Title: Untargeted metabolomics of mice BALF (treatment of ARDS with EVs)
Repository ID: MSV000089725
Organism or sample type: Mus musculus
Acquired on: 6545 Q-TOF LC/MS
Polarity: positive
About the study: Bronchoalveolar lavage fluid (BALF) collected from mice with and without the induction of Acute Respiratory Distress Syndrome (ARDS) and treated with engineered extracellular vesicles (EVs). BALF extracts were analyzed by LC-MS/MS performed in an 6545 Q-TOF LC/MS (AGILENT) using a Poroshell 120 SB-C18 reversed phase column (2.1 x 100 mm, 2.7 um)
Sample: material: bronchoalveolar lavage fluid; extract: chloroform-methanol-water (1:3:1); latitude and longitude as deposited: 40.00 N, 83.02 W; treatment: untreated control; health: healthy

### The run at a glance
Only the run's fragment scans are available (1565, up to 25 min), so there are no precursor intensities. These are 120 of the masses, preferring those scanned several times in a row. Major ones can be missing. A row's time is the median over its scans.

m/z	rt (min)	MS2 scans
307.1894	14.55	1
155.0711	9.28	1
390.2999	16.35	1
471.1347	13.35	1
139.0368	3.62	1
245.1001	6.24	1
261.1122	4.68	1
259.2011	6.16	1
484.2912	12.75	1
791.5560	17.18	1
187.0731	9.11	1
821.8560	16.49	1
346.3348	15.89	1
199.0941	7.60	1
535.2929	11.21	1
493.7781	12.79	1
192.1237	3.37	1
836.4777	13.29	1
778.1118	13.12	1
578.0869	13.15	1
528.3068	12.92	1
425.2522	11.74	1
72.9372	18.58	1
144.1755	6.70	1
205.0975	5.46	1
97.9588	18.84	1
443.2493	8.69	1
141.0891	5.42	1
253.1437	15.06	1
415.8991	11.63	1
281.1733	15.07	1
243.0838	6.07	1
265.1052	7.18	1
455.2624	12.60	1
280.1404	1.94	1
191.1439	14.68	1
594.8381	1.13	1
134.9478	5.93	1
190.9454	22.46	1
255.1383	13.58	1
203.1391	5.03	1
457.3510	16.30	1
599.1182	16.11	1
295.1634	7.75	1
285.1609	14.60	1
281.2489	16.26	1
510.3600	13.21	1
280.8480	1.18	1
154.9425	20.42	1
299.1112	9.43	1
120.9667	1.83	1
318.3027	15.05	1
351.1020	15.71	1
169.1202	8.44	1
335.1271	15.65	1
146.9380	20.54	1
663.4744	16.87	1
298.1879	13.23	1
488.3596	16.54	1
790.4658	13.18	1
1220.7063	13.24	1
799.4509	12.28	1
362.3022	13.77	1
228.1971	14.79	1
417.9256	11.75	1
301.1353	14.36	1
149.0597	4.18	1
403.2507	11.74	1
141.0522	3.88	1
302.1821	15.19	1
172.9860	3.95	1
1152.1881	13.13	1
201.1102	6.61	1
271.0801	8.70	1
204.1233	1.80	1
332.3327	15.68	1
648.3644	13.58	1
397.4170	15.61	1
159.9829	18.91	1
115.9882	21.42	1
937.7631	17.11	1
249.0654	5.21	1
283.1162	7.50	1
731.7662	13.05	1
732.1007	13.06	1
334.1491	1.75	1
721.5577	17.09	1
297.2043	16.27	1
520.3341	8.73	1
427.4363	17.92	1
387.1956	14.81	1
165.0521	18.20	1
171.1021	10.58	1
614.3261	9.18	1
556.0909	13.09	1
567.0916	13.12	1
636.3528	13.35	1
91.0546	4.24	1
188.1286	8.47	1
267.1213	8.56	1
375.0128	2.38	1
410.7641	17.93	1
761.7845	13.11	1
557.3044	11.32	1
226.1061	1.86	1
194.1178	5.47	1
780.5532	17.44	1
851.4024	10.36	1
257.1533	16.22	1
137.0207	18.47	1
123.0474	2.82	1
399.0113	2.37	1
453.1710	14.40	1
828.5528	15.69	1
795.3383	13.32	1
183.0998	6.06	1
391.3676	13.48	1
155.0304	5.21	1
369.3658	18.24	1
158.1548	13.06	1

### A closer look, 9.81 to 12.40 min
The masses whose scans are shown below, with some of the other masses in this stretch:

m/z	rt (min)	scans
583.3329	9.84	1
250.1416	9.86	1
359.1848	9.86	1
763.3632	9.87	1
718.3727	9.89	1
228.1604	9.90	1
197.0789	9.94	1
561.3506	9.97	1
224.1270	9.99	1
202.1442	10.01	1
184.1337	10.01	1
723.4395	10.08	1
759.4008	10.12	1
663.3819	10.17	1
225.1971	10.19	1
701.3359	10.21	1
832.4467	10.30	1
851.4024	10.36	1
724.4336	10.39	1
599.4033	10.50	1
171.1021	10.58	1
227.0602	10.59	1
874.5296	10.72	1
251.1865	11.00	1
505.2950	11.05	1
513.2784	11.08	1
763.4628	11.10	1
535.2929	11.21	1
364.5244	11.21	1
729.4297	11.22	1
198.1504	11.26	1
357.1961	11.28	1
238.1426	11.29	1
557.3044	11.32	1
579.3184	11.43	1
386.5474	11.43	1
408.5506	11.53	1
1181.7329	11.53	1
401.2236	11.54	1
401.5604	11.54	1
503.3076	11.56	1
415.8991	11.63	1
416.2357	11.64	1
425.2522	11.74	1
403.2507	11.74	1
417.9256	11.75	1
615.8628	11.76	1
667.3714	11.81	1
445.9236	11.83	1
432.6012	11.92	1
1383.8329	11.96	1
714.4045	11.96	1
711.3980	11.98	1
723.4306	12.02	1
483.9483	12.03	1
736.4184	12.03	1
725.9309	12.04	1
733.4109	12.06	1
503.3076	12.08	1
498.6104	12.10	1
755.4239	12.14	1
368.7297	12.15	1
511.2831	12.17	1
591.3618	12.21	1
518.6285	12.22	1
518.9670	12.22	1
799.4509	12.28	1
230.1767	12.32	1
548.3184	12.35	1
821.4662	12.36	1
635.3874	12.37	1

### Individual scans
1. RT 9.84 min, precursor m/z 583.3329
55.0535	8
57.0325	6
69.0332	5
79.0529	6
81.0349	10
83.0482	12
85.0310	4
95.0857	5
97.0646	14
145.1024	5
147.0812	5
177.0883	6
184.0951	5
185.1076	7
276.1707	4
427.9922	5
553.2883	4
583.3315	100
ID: No annotation.

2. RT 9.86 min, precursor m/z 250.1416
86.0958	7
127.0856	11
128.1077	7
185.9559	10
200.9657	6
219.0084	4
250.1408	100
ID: Ion formula C12H21NNaO3+; adduct and structure open. This ion alone may not settle the call.

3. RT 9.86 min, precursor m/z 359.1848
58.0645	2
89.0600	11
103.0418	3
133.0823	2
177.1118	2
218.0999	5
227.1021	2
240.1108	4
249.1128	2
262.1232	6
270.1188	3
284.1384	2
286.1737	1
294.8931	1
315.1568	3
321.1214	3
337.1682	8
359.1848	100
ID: Not annotated.

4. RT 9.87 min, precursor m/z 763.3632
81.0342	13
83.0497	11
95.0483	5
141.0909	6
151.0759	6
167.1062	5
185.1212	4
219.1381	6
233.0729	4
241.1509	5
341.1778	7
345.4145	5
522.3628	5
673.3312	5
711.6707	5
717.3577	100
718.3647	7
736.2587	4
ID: Neutral losses: CH2O2 to 717.3577.

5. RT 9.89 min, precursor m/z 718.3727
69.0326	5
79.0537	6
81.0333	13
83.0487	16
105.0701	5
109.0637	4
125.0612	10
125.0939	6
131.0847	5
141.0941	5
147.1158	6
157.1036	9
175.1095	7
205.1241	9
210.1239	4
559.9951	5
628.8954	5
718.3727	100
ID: Not annotated.

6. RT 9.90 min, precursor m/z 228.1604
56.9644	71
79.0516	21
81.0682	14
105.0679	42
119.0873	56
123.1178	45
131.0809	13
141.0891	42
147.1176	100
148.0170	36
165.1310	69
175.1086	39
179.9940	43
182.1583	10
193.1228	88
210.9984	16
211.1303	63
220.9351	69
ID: Ion formula C12H22NO3+; adduct and structure open. Some main peaks are unassigned, so the spectrum may be mixed.

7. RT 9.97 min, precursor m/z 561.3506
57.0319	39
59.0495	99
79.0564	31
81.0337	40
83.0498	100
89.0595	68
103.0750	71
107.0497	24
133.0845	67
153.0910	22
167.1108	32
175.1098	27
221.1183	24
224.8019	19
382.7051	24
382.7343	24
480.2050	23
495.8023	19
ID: Ion C25H53O13+, likely [M+H]+ of C25H52O13; structure open.

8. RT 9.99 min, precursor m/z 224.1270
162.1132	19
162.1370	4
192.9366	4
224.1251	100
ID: Ion C10H19NNaO3+, likely [M+Na]+ of C10H19NO3; structure open. This ion alone may not settle the call. Confidence 0.91.
Annotated peaks:
m/z 162.1132 C7H16NO3+ loss of C3H3Na
m/z 224.1251 C10H19NNaO3+ (precursor)

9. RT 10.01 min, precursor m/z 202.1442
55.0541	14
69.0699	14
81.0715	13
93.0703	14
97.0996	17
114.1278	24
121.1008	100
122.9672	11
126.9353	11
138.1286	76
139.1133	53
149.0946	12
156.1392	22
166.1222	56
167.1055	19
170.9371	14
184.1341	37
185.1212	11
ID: Appears at about the same time as scan 8, and together they fit one molecule, C10H19NO3, as [M+Na]+ there and [M+H]+ here. That would make the ion C10H20NO3+.
Annotated peaks:
m/z 55.0541 C4H7+
m/z 69.0699 C5H9+
m/z 93.0703 C7H9+
m/z 114.1278 C7H16N+ loss of C3H4O3
m/z 121.1008 C9H13+
m/z 138.1286 C9H16N+ loss of CH2O2 + H2O
m/z 156.1392 C9H18NO+ loss of CH2O2
m/z 166.1222 C10H16NO+ loss of 2 H2O
m/z 184.1341 C10H18NO2+ loss of H2O
Chance of each structure for C10H19NO3 [M+H]+:
10-amino-10-oxodecanoic acid, NC(=O)CCCCCCCCC(=O)O 0.31
something else 0.69

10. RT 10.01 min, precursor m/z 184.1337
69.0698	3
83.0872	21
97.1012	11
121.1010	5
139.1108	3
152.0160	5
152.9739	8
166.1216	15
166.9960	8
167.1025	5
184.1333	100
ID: Ion C10H18NO2+, likely [M+H]+ of C10H17NO2; structure open.

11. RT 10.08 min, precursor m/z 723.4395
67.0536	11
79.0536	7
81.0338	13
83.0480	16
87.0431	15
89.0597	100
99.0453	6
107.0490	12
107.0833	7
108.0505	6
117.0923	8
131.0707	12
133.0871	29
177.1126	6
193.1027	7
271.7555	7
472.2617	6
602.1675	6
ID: C32H66O17, seen as [M+H]+; assigned to HO-PEG16-OH, OCCOCCOCCOCCOCCOCCOCCOCCOCCOCCOCCOCCOCCOCCOCCOCCO. Confidence 0.91.
Annotated peaks:
m/z 67.0536 C5H7+
m/z 79.0536 C6H7+
m/z 81.0338 C5H5O+
m/z 87.0431 C4H7O2+
m/z 89.0597 C4H9O2+ (piece *CCOCCO)
m/z 99.0453 C5H7O2+
m/z 107.0490 C7H7O+
m/z 117.0923 C6H13O2+
m/z 131.0707 C6H11O3+
m/z 133.0871 C6H13O3+ (piece *CCOCCOCCO)
m/z 177.1126 C8H17O4+ (piece *CCOCCOCCOCCO)
m/z 193.1027 C15H13+
Chance of each structure for C32H66O17 [M+H]+:
HO-PEG16-OH, OCCOCCOCCOCCOCCOCCOCCOCCOCCOCCOCCOCCOCCOCCOCCOCCO 0.91
something else 0.09

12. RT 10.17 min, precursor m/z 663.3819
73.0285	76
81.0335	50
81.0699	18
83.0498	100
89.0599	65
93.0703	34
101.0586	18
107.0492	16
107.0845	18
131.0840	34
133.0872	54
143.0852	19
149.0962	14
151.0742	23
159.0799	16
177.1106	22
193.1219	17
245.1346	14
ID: Unknown.

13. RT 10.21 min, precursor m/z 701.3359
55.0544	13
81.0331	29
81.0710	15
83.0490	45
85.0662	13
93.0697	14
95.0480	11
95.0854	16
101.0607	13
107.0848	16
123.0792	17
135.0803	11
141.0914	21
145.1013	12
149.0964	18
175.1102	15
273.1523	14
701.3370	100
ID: Unknown.

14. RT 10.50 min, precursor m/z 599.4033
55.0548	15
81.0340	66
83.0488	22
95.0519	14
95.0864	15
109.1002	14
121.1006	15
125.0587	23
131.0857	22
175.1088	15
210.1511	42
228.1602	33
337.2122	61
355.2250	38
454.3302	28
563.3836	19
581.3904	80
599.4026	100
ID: Ion C30H55N4O8+, likely [M+H]+ of C30H54N4O8; structure open. This scan alone may not settle the call. Confidence 0.91.
Annotated peaks:
m/z 55.0548 C4H7+
m/z 81.0340 C5H5O+
m/z 83.0488 C5H7O+
m/z 95.0864 C7H11+
m/z 109.1002 C8H13+
m/z 121.1006 C9H13+
m/z 131.0857 C10H11+
m/z 175.1088 C7H15N2O3+
m/z 228.1602 C12H22NO3+
m/z 337.2122 C18H29N2O4+
m/z 355.2250 C18H31N2O5+
m/z 563.3836 C30H51N4O6+ loss of 2 H2O
m/z 581.3904 C30H53N4O7+ loss of H2O
m/z 599.4026 C30H55N4O8+ (precursor)
Chance of each structure for C30H54N4O8 [M+H]+:
O=C(O)CCCCC(=O)NCCCCCCNC(=O)CCCCC(=O)NCCCCCCNC(=O)CCCCC(=O)O (in silico) 0.11
O=C(O)CCCCCNC(=O)CCCCCNC(=O)CCCCCNC(=O)CCCCCNC(=O)CCCCC(=O)O 0.05
O=C(O)CCCCCNC(=O)CCCCCNC(=O)CCCCC(=O)NCCCCCC(=O)NCCCCCC(=O)O 0.03
something else 0.81

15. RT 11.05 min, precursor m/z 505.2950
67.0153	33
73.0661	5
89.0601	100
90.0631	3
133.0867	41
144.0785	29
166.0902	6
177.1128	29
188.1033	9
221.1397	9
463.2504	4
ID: No annotation.

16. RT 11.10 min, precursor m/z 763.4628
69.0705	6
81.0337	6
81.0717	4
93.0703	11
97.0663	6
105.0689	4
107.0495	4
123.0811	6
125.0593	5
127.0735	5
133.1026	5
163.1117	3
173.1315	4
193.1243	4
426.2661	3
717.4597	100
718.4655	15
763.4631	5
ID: Neutral losses: CH2O2 to 717.4597.

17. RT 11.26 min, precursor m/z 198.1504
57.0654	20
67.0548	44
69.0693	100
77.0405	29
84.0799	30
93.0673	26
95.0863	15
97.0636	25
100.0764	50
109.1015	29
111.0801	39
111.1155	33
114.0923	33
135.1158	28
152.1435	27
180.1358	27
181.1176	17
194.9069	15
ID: Ion C11H20NO2+, likely [M+H]+ of C11H19NO2; structure open. Confidence 0.85.
Annotated peaks:
m/z 67.0548 C5H7+
m/z 69.0693 C5H9+
m/z 84.0799 C5H10N+
m/z 95.0863 C7H11+
m/z 100.0764 C5H10NO+ loss of C6H10O
m/z 109.1015 C8H13+ loss of C3H7NO2
m/z 111.0801 C7H11O+ loss of C4H9NO
m/z 114.0923 C6H12NO+ loss of C5H8O
m/z 135.1158 C10H15+ loss of CH5NO2
m/z 152.1435 C10H18N+ loss of CH2O2

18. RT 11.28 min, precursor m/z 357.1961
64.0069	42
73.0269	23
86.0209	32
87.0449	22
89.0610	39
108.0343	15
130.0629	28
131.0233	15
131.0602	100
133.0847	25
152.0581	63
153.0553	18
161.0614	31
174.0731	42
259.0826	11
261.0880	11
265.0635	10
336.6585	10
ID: Not annotated.

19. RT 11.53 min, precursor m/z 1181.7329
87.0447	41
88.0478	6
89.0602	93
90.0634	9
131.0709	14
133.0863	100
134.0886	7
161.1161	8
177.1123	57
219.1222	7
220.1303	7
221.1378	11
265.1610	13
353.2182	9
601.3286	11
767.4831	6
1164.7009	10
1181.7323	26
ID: Neutral losses: NH3 to 1164.7009.

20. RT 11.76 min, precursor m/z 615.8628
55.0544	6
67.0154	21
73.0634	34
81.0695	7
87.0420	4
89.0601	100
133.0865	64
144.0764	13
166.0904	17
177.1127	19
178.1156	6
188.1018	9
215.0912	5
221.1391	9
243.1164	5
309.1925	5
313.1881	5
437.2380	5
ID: No annotation.

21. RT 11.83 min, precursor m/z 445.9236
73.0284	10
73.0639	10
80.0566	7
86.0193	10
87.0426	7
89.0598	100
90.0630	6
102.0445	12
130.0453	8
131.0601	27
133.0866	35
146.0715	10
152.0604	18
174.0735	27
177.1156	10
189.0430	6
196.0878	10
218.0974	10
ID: Unknown.

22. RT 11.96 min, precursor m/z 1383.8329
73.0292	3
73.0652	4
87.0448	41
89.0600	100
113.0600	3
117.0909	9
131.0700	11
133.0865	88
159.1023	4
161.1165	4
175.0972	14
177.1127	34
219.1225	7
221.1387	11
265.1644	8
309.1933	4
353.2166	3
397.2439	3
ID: No annotation.

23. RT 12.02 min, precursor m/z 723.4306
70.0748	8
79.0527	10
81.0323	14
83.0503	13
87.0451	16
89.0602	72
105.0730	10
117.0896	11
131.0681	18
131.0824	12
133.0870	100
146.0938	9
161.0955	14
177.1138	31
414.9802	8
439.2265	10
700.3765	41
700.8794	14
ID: Unknown.

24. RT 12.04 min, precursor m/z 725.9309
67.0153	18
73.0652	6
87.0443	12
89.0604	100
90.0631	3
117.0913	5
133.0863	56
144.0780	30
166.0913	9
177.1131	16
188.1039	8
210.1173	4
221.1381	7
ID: Unknown.

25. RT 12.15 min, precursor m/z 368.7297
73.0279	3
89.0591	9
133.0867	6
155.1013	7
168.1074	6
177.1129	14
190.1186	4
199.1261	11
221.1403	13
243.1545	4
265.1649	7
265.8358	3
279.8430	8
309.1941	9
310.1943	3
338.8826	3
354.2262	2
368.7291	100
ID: No annotation.

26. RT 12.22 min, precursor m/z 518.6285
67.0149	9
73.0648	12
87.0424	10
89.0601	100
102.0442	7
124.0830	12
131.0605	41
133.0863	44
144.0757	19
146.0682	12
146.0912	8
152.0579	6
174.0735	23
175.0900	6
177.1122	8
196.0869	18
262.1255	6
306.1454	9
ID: Unassigned.

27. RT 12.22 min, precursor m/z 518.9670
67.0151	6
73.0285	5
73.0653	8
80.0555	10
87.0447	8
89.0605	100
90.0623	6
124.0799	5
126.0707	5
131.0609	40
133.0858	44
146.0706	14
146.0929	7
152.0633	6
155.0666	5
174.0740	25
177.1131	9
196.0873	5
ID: Unknown.

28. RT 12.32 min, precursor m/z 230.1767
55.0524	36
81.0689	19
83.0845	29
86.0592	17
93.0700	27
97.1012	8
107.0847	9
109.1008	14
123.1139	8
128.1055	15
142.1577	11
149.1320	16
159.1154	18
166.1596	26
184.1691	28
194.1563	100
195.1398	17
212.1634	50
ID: Ion C12H24NO3+, likely [M+H]+ of C12H23NO3; structure open. Confidence 0.99.
Annotated peaks:
m/z 81.0689 C6H9+
m/z 83.0845 C6H11+
m/z 86.0592 C4H8NO+
m/z 93.0700 C7H9+
m/z 97.1012 C7H13+
m/z 107.0847 C8H11+
m/z 109.1008 C8H13+
m/z 149.1320 C11H17+
m/z 166.1596 C11H20N+ loss of CH2O2 + H2O
m/z 184.1691 C11H22NO+ loss of CH2O2
m/z 212.1634 C12H22NO2+ loss of H2O
Chance of each structure for C12H23NO3 [M+H]+:
12-amino-12-oxododecanoic acid, NC(=O)CCCCCCCCCCC(=O)O (in silico) 0.20
something else 0.80

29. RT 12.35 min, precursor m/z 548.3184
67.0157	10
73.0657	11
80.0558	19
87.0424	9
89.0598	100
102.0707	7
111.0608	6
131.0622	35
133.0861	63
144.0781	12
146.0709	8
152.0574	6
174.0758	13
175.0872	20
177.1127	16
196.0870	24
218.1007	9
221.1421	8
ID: Unassigned.

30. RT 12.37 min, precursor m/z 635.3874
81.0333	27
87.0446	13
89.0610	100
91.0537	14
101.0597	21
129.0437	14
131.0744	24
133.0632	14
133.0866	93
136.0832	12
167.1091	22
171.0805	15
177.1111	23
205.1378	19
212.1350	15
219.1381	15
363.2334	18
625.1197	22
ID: Likely HO-PEG14-OH, OCCOCCOCCOCCOCCOCCOCCOCCOCCOCCOCCOCCOCCOCCO (C28H58O15, [M+H]+). Confidence 0.83.
Annotated peaks:
m/z 81.0333 C5H5O+
m/z 87.0446 C4H7O2+
m/z 89.0610 C4H9O2+ (piece *CCOCCO)
m/z 91.0537 C7H7+
m/z 101.0597 C5H9O2+
m/z 133.0866 C6H13O3+ (piece *CCOCCOCCO)
m/z 171.0805 C12H11O+
m/z 177.1111 C8H17O4+ (piece *CCOCCOCCOCCO)
m/z 219.1381 C14H19O2+
Chance of each structure for C28H58O15 [M+H]+:
HO-PEG14-OH, OCCOCCOCCOCCOCCOCCOCCOCCOCCOCCOCCOCCOCCOCCO 0.83
something else 0.17

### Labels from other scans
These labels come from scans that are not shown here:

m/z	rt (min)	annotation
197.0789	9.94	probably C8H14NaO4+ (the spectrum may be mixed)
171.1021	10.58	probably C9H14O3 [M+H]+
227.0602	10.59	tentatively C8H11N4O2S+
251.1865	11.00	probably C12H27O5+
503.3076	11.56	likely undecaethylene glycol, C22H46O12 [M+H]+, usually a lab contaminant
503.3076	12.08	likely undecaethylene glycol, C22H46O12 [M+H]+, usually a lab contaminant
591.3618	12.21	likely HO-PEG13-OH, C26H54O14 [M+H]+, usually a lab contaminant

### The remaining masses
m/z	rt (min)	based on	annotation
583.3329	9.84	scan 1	unknown
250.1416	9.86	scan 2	probably C12H21NNaO3+
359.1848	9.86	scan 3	unknown
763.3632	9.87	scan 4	unknown
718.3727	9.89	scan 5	unknown
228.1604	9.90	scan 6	probably C12H22NO3+ (the spectrum may be mixed)
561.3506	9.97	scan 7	probably C25H52O13 [M+H]+
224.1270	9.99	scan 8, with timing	probably [M+Na]+ of the molecule that gives 202.1442 (C10H19NO3)
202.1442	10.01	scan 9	probably C10H19NO3 [M+H]+
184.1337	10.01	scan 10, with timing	probably [M+H-H2O]+ of the molecule that gives 202.1442 (C10H19NO3)
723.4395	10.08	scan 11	HO-PEG16-OH, C32H66O17 [M+H]+, usually a lab contaminant
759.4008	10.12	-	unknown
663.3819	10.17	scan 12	unknown
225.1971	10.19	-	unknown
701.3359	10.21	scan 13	unknown
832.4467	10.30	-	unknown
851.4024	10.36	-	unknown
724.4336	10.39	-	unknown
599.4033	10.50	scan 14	probably C30H54N4O8 [M+H]+
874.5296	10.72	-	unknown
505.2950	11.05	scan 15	unknown
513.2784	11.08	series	probably an ethoxylated polymer, in a series with steps of C2H4O
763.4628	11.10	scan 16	unknown
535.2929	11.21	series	probably an ethoxylated polymer, in a series with steps of C2H4O
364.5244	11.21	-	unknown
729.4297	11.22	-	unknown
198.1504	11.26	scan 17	probably C11H19NO2 [M+H]+
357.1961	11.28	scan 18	unknown
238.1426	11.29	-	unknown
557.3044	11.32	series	probably an ethoxylated polymer, in a series with steps of C2H4O
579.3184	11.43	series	probably an ethoxylated polymer, in a series with steps of C2H4O
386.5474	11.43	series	probably an ethoxylated polymer, in a series with steps of C2H4O
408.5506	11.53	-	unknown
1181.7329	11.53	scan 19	unknown
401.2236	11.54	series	probably an ethoxylated polymer, in a series with steps of C2H4O
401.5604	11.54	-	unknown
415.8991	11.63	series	probably an ethoxylated polymer, in a series with steps of C2H4O
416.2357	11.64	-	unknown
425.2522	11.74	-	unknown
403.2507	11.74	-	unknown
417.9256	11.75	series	probably an ethoxylated polymer, in a series with steps of C2H4O
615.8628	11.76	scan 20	unknown
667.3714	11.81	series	probably an ethoxylated polymer, in a series with steps of C2H4O
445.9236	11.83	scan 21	unknown
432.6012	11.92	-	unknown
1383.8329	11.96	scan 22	unknown
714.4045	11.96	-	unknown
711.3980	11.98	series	probably an ethoxylated polymer, in a series with steps of C2H4O
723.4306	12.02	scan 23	unknown
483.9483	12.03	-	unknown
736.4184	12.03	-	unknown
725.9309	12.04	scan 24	unknown
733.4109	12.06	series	probably an ethoxylated polymer, in a series with steps of C2H4O
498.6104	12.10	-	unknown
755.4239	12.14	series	probably an ethoxylated polymer, in a series with steps of C2H4O
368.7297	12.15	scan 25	unknown
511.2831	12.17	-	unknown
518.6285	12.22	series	probably an ethoxylated polymer, in a series with steps of C2H4O
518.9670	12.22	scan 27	unknown
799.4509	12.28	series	probably an ethoxylated polymer, in a series with steps of C2H4O
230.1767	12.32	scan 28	probably C12H23NO3 [M+H]+
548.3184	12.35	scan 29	unknown
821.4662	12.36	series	probably an ethoxylated polymer, in a series with steps of C2H4O
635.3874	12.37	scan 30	likely HO-PEG14-OH, C28H58O15 [M+H]+, usually a lab contaminant

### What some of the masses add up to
- At 10.01 min, 3 masses probably come from one molecule, C10H19NO3: 202.1442 [M+H]+, 224.1270 [M+Na]+ and 184.1337 [M+H-H2O]+.